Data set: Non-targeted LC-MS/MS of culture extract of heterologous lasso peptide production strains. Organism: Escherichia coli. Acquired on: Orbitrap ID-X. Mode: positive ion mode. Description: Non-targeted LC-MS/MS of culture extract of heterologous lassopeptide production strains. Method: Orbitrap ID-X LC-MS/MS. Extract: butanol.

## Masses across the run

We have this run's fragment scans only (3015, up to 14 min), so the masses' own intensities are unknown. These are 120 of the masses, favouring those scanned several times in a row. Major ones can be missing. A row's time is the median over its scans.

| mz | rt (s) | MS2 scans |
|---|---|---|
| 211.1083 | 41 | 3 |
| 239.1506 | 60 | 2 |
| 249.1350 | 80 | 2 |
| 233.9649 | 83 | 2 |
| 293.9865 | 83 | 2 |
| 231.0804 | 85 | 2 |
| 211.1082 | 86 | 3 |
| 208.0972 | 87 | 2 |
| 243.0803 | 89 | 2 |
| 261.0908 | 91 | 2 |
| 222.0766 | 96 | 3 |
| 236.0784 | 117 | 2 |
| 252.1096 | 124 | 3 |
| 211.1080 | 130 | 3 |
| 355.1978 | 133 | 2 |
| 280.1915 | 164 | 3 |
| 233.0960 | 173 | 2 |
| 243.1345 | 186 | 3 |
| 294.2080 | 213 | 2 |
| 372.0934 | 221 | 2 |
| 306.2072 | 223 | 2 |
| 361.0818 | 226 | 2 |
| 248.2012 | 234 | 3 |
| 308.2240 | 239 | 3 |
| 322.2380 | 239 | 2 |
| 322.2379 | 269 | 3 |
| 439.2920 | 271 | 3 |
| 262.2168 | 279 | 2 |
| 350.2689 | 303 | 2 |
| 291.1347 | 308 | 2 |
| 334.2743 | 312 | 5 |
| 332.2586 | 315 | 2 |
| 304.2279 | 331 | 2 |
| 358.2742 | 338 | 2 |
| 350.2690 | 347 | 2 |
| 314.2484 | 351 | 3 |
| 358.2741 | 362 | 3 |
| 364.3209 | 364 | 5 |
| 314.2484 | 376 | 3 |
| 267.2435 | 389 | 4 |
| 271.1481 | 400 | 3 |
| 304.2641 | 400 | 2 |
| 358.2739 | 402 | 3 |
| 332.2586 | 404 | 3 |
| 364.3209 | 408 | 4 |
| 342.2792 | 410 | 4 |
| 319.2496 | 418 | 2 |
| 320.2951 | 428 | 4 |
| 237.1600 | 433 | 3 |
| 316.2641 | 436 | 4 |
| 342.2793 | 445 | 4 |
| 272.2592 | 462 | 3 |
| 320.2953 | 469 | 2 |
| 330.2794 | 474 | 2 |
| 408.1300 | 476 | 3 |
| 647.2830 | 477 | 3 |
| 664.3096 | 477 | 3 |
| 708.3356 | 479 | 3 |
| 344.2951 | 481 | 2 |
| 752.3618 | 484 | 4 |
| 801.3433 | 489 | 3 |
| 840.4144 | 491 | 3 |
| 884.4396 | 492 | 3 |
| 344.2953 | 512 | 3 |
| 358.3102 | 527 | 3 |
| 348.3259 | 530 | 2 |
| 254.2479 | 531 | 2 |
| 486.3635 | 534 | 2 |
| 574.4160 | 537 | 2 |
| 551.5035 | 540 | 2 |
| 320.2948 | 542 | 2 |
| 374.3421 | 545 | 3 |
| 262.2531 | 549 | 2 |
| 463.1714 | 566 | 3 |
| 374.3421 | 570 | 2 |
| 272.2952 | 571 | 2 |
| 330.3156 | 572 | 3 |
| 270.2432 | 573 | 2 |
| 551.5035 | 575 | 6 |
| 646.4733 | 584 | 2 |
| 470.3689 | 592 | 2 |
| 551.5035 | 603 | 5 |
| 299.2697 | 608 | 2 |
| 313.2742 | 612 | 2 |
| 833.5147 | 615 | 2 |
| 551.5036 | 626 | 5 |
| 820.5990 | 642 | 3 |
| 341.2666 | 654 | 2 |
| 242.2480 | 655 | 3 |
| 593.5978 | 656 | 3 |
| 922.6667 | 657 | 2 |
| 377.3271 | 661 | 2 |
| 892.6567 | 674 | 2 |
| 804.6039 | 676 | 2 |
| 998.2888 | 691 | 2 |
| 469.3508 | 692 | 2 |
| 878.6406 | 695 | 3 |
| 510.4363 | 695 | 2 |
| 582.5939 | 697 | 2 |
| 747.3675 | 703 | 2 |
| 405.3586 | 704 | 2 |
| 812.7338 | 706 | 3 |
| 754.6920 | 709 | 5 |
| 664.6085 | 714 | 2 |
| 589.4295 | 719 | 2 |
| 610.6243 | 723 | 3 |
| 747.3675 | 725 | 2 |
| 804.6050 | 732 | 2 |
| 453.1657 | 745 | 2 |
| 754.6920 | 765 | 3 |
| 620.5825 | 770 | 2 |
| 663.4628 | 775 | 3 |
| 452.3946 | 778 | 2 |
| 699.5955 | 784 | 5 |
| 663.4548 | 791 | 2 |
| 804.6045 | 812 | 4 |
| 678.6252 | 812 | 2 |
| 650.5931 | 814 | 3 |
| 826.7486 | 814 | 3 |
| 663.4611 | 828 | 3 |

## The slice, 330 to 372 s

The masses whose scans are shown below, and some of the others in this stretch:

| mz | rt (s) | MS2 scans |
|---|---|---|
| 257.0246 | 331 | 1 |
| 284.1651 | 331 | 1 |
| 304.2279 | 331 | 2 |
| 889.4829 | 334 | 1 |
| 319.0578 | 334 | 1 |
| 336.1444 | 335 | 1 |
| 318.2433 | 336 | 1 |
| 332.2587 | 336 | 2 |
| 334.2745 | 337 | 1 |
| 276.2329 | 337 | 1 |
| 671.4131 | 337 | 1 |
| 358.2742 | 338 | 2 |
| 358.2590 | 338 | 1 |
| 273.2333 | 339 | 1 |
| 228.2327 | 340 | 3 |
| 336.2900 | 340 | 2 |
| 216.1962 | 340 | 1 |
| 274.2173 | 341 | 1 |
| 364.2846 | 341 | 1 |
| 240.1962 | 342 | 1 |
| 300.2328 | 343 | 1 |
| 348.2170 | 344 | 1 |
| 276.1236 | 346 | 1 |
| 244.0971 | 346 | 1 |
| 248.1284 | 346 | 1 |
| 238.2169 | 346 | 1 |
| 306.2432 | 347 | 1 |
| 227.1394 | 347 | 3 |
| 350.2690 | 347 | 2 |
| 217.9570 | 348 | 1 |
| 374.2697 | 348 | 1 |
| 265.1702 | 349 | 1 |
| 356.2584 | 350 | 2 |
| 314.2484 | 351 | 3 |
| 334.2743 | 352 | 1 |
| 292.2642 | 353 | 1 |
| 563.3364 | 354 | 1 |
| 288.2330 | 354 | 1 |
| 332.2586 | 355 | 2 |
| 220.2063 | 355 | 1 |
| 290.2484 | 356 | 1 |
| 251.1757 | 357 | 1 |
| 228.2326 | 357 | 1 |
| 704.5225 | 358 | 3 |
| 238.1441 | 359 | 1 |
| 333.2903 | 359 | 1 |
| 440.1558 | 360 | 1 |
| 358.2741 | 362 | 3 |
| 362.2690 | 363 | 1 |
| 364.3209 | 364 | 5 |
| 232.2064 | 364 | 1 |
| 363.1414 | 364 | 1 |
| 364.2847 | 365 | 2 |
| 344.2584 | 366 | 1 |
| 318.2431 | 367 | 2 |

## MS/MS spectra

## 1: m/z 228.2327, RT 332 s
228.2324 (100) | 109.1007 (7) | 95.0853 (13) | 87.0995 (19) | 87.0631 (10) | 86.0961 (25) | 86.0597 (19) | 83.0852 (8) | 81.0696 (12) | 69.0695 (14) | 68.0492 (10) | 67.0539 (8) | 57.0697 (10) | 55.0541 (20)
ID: Likely formula C14H29NO ([M+H]+, ion C14H30NO+). Confidence 0.77.
Fragment ions: 228.2324 C14H30NO+ (precursor) | 109.1007 C8H13+ | 95.0853 C7H11+ | 86.0961 C5H12N+ (C9H18O lost) | 86.0597 C4H8NO+ (C10H22 lost) | 83.0852 C6H11+ (C8H19NO lost) | 81.0696 C6H9+ | 69.0695 C5H9+ (C9H21NO lost) | 68.0492 C4H6N+ | 67.0539 C5H7+ | 57.0697 C4H9+ (C10H21NO lost) | 55.0541 C4H7+ (C10H23NO lost)

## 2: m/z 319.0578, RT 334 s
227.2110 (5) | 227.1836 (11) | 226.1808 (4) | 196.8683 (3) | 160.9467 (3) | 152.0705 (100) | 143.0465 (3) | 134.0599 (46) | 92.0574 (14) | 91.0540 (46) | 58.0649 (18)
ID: By mass alone: 152.0705 C8H10NO2+, 91.0540 C7H7+, 58.0649 C3H8N+. Tentative formulas, best first: C15H15N2O2S2+ 0.36. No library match.

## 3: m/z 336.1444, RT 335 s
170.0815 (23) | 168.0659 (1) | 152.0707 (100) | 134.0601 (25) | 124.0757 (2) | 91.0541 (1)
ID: Ion formula probably C17H22NO6+. Confidence 0.58.
Fragment ions: 170.0815 C8H12NO3+ (C9H10O3 lost) | 152.0707 C8H10NO2+ (C9H12O4 lost) | 134.0601 C8H8NO+

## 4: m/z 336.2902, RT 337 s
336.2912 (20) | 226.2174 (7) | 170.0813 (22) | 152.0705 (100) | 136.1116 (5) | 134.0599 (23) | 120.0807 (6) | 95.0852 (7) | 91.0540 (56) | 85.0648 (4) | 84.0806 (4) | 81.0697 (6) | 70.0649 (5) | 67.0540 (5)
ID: The ion is C21H38NO2+. Confidence 0.97.
Fragment ions: 336.2912 C21H38NO2+ (precursor) | 152.0705 C8H10NO2+ (C13H28 lost) | 136.1116 C9H14N+ | 134.0599 C8H8NO+ | 120.0807 C8H10N+ | 95.0852 C7H11+ | 91.0540 C7H7+ | 85.0648 C5H9O+ | 84.0806 C5H10N+ | 81.0697 C6H9+ | 70.0649 C4H8N+ | 67.0540 C5H7+
Chance of each structure for C21H38NO2 [M]+: C[N+](C)(CCCC(O)CCCCCCCCO)Cc1ccccc1 (in silico) (0.07) | C[N+](C)(CCCCCCCCCCC(O)CO)Cc1ccccc1 (in silico) (0.05) | something else (0.88)

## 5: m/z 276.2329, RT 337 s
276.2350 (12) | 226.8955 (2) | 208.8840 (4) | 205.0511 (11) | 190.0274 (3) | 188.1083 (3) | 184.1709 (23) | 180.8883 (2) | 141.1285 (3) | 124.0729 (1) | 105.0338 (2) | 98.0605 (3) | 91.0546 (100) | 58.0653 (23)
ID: Tentative formulas, best first: C18H30NO+ 0.86. Assuming C18H30NO+: fragment formulas: 91.0546 C7H7+, 58.0653 C3H8N+. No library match.

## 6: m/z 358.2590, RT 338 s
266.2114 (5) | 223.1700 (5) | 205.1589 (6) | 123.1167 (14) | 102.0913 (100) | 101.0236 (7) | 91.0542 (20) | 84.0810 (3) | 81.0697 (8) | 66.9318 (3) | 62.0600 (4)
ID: Ion formula probably C19H36NO5+. Confidence 0.61.
Fragment ions: 266.2114 C16H28NO2+ (C3H8O3 lost) | 223.1700 C14H23O2+ (C5H13NO3 lost) | 123.1167 C9H15+ | 102.0913 C5H12NO+ | 101.0236 C4H5O3+ | 91.0542 C7H7+ | 81.0697 C6H9+ | 62.0600 C2H8NO+
Chance of each structure for C19H35NO5 [M+H]+: CCCCOC(=O)CCC(=O)OC1CC(C)(C)N(CCO)C(C)(C)C1 (in silico) (0.12) | something else (0.88)

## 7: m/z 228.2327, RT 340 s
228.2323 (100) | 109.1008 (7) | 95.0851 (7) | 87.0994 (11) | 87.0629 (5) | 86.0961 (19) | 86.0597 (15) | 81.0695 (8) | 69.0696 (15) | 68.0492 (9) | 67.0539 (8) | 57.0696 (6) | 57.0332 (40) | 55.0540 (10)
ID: Likely formula C14H29NO ([M+H]+, ion C14H30NO+). Confidence 0.83.
Fragment ions: 228.2323 C14H30NO+ (precursor) | 109.1008 C8H13+ | 95.0851 C7H11+ | 86.0961 C5H12N+ (C9H18O lost) | 86.0597 C4H8NO+ (C10H22 lost) | 81.0695 C6H9+ | 69.0696 C5H9+ (C9H21NO lost) | 68.0492 C4H6N+ | 67.0539 C5H7+ | 57.0696 C4H9+ (C10H21NO lost) | 57.0332 C3H5O+ (C11H25N lost) | 55.0540 C4H7+ (C10H23NO lost)

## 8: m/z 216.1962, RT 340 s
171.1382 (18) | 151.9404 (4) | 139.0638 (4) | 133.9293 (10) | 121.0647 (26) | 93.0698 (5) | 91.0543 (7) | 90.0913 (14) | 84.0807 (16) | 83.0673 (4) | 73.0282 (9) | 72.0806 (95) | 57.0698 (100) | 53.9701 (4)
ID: Likely formula C12H25NO2 ([M+H]+, ion C12H26NO2+). Confidence 0.94.
Fragment ions: 171.1382 C10H19O2+ (C2H7N lost) | 93.0698 C7H9+ | 91.0543 C7H7+ | 90.0913 C4H12NO+ (C8H14O lost) | 84.0807 C5H10N+ (C7H16O2 lost) | 73.0282 C3H5O2+ (C9H21N lost) | 72.0806 C4H10N+ (C8H16O2 lost) | 57.0698 C4H9+ (C8H17NO2 lost)

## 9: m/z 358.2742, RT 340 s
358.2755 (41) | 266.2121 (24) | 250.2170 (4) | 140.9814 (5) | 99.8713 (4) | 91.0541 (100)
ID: [M+H]+ of C23H35NO2; best candidate, uncertain: CCCCC(C)C=C1CN2CCCC2C(C)(OCc2ccccc2)C1O. Confidence 0.53.
Fragment ions: 358.2755 C23H36NO2+ (precursor) | 266.2121 C16H28NO2+ (C7H8 lost) | 250.2170 C16H28NO+ (C7H8O lost) | 91.0541 C7H7+
Chance of each structure for C23H35NO2 [M+H]+: CCCCC(C)C=C1CN2CCCC2C(C)(OCc2ccccc2)C1O (0.53) | something else (0.47)

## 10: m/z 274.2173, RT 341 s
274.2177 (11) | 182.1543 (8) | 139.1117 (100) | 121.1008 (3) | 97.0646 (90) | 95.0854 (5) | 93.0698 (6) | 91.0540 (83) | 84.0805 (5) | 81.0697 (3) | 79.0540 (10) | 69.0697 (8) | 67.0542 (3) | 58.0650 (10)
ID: The ion is C18H28NO+. Confidence 0.98.
Fragment ions: 274.2177 C18H28NO+ (precursor) | 182.1543 C11H20NO+ (C7H8 lost) | 139.1117 C9H15O+ (C9H13N lost) | 97.0646 C6H9O+ (C12H19N lost) | 95.0854 C7H11+ (C11H17NO lost) | 93.0698 C7H9+ (C11H19NO lost) | 91.0540 C7H7+ (C11H21NO lost) | 84.0805 C5H10N+ (C13H18O lost) | 79.0540 C6H7+ (C12H21NO lost) | 69.0697 C5H9+ | 58.0650 C3H8N+
Chance of each structure for C18H28NO [M]+: C[N+](C)(CCCC1CCCCC1=O)Cc1ccccc1 (in silico) (0.08) | C=C(C)C(=O)CCCCC[N+](C)(C)Cc1ccccc1 (in silico) (0.03) | something else (0.89)

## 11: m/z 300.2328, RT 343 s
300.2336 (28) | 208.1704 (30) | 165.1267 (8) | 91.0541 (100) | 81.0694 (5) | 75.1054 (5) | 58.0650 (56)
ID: Ion formula probably C20H30NO+. Confidence 0.79.
Fragment ions: 300.2336 C20H30NO+ (precursor) | 165.1267 C11H17O+ (C9H13N lost) | 91.0541 C7H7+ | 81.0694 C6H9+ | 58.0650 C3H8N+

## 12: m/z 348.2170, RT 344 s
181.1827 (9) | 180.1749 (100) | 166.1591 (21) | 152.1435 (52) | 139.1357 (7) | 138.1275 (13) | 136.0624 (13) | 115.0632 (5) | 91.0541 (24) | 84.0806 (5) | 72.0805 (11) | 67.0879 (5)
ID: Ion formula probably C20H30NO4+. Confidence 0.74.
Fragment ions: 180.1749 C12H22N+ (C8H8O4 lost) | 166.1591 C11H20N+ (C9H10O4 lost) | 152.1435 C10H18N+ (C10H12O4 lost) | 138.1275 C9H16N+ | 91.0541 C7H7+ | 84.0806 C5H10N+ | 72.0805 C4H10N+

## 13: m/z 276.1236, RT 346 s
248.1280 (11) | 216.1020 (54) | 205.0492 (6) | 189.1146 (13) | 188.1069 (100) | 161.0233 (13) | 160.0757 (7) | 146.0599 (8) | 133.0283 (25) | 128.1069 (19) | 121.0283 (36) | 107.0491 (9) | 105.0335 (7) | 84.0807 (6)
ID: The ion is C15H18NO4+. Confidence 0.99.
Fragment ions: 248.1280 C14H18NO3+ (CO lost) | 216.1020 C13H14NO2+ (C2H4O2 lost) | 205.0492 C11H9O4+ (C4H9N lost) | 189.1146 C12H15NO+• | 188.1069 C12H14NO+ (C3H4O3 lost) | 161.0233 C9H5O3+ (C6H13NO lost) | 160.0757 C10H10NO+ (C5H8O3 lost) | 146.0599 C9H8NO+ (C6H10O3 lost) | 133.0283 C8H5O2+ (C7H13NO2 lost) | 128.1069 C7H14NO+ (C8H4O3 lost) | 121.0283 C7H5O2+ (C8H13NO2 lost) | 107.0491 C7H7O+ (C8H11NO3 lost) | 105.0335 C7H5O+ (C8H13NO3 lost) | 84.0807 C5H10N+ (C10H8O4 lost)

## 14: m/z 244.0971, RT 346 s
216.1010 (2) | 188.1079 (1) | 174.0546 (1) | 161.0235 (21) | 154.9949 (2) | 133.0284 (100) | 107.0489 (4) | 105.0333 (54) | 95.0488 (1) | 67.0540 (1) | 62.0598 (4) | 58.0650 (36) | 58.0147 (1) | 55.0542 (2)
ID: The ion is C14H14NO3+. Confidence 0.99.
Fragment ions: 161.0235 C9H5O3+ (C5H9N lost) | 133.0284 C8H5O2+ (C6H9NO lost) | 107.0489 C7H7O+ (C7H7NO2 lost) | 105.0333 C7H5O+ (C7H9NO2 lost) | 58.0650 C3H8N+ (C11H6O3 lost)

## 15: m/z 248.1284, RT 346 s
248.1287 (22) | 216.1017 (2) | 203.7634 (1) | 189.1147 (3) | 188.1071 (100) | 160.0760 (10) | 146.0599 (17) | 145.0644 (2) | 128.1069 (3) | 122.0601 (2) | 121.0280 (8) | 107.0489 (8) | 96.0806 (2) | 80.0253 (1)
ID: Likely formula C14H17NO3 ([M+H]+, ion C14H18NO3+). Confidence 0.73.
Fragment ions: 248.1287 C14H18NO3+ (precursor) | 188.1071 C12H14NO+ (C2H4O2 lost) | 160.0760 C10H10NO+ (C4H8O2 lost) | 146.0599 C9H8NO+ (C5H10O2 lost) | 121.0280 C7H5O2+ (C7H13NO lost) | 107.0489 C7H7O+ (C7H11NO2 lost)

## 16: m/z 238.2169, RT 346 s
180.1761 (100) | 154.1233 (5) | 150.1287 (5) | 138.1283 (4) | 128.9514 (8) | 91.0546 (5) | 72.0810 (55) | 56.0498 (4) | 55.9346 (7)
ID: Ion formula probably C15H28NO+.

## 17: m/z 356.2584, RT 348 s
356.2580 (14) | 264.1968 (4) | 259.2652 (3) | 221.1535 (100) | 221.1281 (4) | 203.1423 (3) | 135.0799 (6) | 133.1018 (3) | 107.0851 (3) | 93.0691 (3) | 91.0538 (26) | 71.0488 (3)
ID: The ion is C23H34NO2+. Confidence 1.00.
Fragment ions: 356.2580 C23H34NO2+ (precursor) | 221.1535 C14H21O2+ (C9H13N lost) | 135.0799 C9H11O+ | 91.0538 C7H7+

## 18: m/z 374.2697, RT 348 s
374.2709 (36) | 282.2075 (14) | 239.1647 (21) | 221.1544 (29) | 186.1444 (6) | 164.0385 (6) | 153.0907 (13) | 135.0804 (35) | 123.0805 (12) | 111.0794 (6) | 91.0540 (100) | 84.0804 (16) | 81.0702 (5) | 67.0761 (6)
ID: The ion is C23H36NO3+. Confidence 0.97.
Fragment ions: 374.2709 C23H36NO3+ (precursor) | 239.1647 C14H23O3+ (C9H13N lost) | 153.0907 C9H13O2+ | 135.0804 C9H11O+ | 123.0805 C8H11O+ | 111.0794 C7H11O+ | 91.0540 C7H7+ | 84.0804 C5H10N+ | 81.0702 C6H9+

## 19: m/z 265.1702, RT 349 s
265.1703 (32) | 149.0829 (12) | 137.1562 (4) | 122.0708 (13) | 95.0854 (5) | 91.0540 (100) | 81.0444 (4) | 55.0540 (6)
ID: The ion is C18H21N2+. Confidence 0.92.
Fragment ions: 265.1703 C18H21N2+ (precursor) | 95.0854 C7H11+ (C11H10N2 lost) | 91.0540 C7H7+ (C11H14N2 lost) | 81.0444 C4H5N2+ (C14H16 lost) | 55.0540 C4H7+

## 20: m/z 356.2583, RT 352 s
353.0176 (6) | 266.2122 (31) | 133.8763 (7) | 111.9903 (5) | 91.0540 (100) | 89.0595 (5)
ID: Ion formula probably C23H34NO2+. Confidence 0.75.
Fragment ions: 91.0540 C7H7+

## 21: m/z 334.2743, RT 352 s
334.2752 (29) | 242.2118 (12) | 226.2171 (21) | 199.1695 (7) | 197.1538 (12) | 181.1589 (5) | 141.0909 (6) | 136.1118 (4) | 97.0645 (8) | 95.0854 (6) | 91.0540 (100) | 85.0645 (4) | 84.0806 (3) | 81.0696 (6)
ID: The ion is C21H36NO2+. Confidence 0.99.
Fragment ions: 334.2752 C21H36NO2+ (precursor) | 242.2118 C14H28NO2+ (C7H8 lost) | 226.2171 C14H28NO+ (C7H8O lost) | 199.1695 C12H23O2+ (C9H13N lost) | 197.1538 C12H21O2+ (C9H15N lost) | 181.1589 C12H21O+ (C9H15NO lost) | 141.0909 C8H13O2+ (C13H23N lost) | 97.0645 C6H9O+ | 95.0854 C7H11+ | 91.0540 C7H7+ | 85.0645 C5H9O+ | 81.0696 C6H9+

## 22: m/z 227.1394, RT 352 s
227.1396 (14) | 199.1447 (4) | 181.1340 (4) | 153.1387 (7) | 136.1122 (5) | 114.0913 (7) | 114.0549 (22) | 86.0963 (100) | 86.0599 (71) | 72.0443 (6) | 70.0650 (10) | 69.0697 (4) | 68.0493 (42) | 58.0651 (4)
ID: Tentative: cyclo(L-Leu-L-4-Hyp) (C11H18N2O3, [M+H]+), CC(C)CC1NC(=O)C2CC(O)CN2C1=O, or a close isomer.
Fragment ions: 227.1396 C11H19N2O3+ (precursor) | 199.1447 C10H19N2O2+ (CO lost) | 181.1340 C10H17N2O+ (CH2O2 lost) | 153.1387 C9H17N2+ (C2H2O3 lost) | 136.1122 C9H14N+ (C2H5NO3 lost) | 114.0913 C6H12NO+ (C5H7NO2 lost) | 114.0549 C5H8NO2+ (C6H11NO lost) | 86.0963 C5H12N+ (C6H7NO3 lost) | 86.0599 C4H8NO+ (C7H11NO2 lost) | 72.0443 C3H6NO+ (C8H13NO2 lost) | 70.0650 C4H8N+ (C7H11NO3 lost) | 69.0697 C5H9+ (C6H10N2O3 lost) | 68.0493 C4H6N+ (C7H13NO3 lost) | 58.0651 C3H8N+ (C8H11NO3 lost)

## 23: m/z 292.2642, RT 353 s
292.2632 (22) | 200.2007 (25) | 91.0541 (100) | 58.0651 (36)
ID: Likely formula C19H34NO ([M]+, ion C19H34NO+). Confidence 0.97.
Fragment ions: 292.2632 C19H34NO+ (precursor) | 200.2007 C12H26NO+ (C7H8 lost) | 91.0541 C7H7+ | 58.0651 C3H8N+
Chance of each structure for C19H34NO [M]+: C[N+](C)(CCCCCCCCCCO)Cc1ccccc1 (in silico) (0.22) | something else (0.78)

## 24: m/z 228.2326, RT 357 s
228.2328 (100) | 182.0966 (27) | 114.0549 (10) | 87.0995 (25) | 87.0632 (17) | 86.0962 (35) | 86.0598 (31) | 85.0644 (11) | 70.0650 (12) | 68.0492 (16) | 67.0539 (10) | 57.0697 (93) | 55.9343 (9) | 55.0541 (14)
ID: Likely formula C14H29NO ([M+H]+, ion C14H30NO+). Confidence 0.75.
Fragment ions: 228.2328 C14H30NO+ (precursor) | 86.0962 C5H12N+ (C9H18O lost) | 86.0598 C4H8NO+ (C10H22 lost) | 85.0644 C5H9O+ (C9H21N lost) | 70.0650 C4H8N+ (C10H22O lost) | 68.0492 C4H6N+ | 67.0539 C5H7+ | 57.0697 C4H9+ (C10H21NO lost) | 55.0541 C4H7+ (C10H23NO lost)

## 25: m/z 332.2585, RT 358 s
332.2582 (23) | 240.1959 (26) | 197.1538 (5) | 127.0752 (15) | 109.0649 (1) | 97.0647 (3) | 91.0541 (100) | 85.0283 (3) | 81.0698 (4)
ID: The ion is C21H34NO2+. Confidence 1.00.
Fragment ions: 332.2582 C21H34NO2+ (precursor) | 240.1959 C14H26NO2+ (C7H8 lost) | 197.1538 C12H21O2+ (C9H13N lost) | 127.0752 C7H11O2+ | 91.0541 C7H7+

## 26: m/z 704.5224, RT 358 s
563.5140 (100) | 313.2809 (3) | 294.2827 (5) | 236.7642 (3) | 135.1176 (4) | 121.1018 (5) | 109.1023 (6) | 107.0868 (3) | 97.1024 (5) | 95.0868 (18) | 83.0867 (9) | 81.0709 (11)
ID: The ion is C38H75NO8P+. Confidence 0.91. Class: Glycerophospholipids.
Fragment ions: 563.5140 C33H72O4P+ (C5H3NO4 lost) | 135.1176 C10H15+ | 121.1018 C9H13+

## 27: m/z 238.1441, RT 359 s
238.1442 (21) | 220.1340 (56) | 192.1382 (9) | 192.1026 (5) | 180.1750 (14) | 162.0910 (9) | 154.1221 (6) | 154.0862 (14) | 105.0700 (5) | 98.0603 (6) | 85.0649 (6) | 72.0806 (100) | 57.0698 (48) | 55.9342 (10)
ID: Likely formula C13H19NO3 ([M+H]+, ion C13H20NO3+). Confidence 0.71.
Fragment ions: 238.1442 C13H20NO3+ (precursor) | 192.1382 C12H18NO+ (CH2O2 lost) | 192.1026 C11H14NO2+ (C2H6O lost) | 162.0910 C10H12NO+ (C3H8O2 lost) | 154.1221 C9H16NO+ (C4H4O2 lost) | 154.0862 C8H12NO2+ (C5H8O lost) | 105.0700 C8H9+ (C5H11NO3 lost) | 98.0603 C5H8NO+ (C8H12O2 lost) | 85.0649 C5H9O+ (C8H11NO2 lost) | 72.0806 C4H10N+ (C9H10O3 lost) | 57.0698 C4H9+ (C9H11NO3 lost)

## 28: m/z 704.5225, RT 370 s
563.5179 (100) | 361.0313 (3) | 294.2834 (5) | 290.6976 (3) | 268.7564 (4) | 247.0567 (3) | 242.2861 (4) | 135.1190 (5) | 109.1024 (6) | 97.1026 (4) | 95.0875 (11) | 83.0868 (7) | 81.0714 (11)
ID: Likely formula C38H74NO8P ([M+H]+, ion C38H75NO8P+). Confidence 0.86. Class: Glycerophospholipids.
Chance of each structure for C38H74NO8P [M+H]+: CCCCCCCCCCCCCCCC(=O)OCC(COP(=O)(O)OCCN)OC(=O)CCCCCCCC1CC1CCCCCC (0.11) | CCCCCCCCCCCCCCCC(=O)OC(COC(=O)CCCCCCCC1CC1CCCCCC)COP(=O)(O)OCCN (0.05) | something else (0.84)

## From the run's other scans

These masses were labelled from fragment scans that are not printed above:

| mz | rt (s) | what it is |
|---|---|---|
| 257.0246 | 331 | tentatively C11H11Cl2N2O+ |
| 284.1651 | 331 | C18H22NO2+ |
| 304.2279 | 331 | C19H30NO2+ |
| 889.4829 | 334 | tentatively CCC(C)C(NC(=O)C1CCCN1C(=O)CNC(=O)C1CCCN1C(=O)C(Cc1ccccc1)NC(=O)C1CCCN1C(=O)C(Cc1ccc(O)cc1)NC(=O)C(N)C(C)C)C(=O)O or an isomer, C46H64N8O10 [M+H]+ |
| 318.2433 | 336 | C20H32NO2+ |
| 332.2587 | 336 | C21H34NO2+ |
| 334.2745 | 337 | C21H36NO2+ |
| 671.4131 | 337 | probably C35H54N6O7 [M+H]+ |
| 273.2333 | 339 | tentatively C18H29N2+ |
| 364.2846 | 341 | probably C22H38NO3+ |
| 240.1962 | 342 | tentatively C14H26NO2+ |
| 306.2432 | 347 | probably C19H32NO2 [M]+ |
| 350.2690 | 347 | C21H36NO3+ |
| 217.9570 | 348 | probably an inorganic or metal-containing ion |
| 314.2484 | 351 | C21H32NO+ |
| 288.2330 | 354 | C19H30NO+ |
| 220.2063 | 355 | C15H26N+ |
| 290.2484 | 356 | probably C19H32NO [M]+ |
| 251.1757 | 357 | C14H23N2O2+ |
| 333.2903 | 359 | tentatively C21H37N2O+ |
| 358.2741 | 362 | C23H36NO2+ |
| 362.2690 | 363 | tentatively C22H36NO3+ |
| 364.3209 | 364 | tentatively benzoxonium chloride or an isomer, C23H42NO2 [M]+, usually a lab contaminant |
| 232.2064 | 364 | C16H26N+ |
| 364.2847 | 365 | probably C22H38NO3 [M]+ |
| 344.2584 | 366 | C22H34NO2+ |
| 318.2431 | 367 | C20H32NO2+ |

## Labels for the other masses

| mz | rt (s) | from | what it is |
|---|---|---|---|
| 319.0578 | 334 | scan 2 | unknown |
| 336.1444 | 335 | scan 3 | tentatively C17H22NO6+ |
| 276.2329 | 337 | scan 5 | unknown |
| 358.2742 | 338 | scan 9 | tentatively CCCCC(C)C=C1CN2CCCC2C(C)(OCc2ccccc2)C1O, C23H35NO2 [M+H]+ |
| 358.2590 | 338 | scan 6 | tentatively C19H36NO5+ |
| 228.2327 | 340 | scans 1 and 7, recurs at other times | probably C14H29NO [M+H]+ (perhaps background, or a peak's tail) |
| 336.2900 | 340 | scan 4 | C21H38NO2+ |
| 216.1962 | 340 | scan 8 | probably C12H25NO2 [M+H]+ |
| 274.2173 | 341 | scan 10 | C18H28NO+ |
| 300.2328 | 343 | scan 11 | tentatively C20H30NO+ |
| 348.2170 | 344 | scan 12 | tentatively C20H30NO4+ |
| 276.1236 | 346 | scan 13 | C15H18NO4+ |
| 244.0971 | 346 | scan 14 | C14H14NO3+ |
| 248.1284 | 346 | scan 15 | probably C14H17NO3 [M+H]+ |
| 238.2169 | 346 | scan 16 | tentatively C15H28NO+ |
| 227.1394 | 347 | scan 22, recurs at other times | tentatively cyclo(L-Leu-L-4-Hyp) or an isomer, C11H18N2O3 [M+H]+ (perhaps background, or a peak's tail) |
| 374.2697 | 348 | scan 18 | C23H36NO3+ |
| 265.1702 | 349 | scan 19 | C18H21N2+ |
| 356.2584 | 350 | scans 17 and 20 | C23H34NO2+ |
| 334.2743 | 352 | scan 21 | C21H36NO2+ |
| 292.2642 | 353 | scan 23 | probably C19H34NO [M]+ |
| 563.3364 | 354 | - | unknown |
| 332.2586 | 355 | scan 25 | C21H34NO2+ |
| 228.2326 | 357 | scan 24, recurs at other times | probably C14H29NO [M+H]+ (perhaps background, or a peak's tail) |
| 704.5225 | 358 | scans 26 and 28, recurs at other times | probably C38H74NO8P [M+H]+ (perhaps background, or a peak's tail) |
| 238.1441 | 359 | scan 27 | probably C13H19NO3 [M+H]+ |
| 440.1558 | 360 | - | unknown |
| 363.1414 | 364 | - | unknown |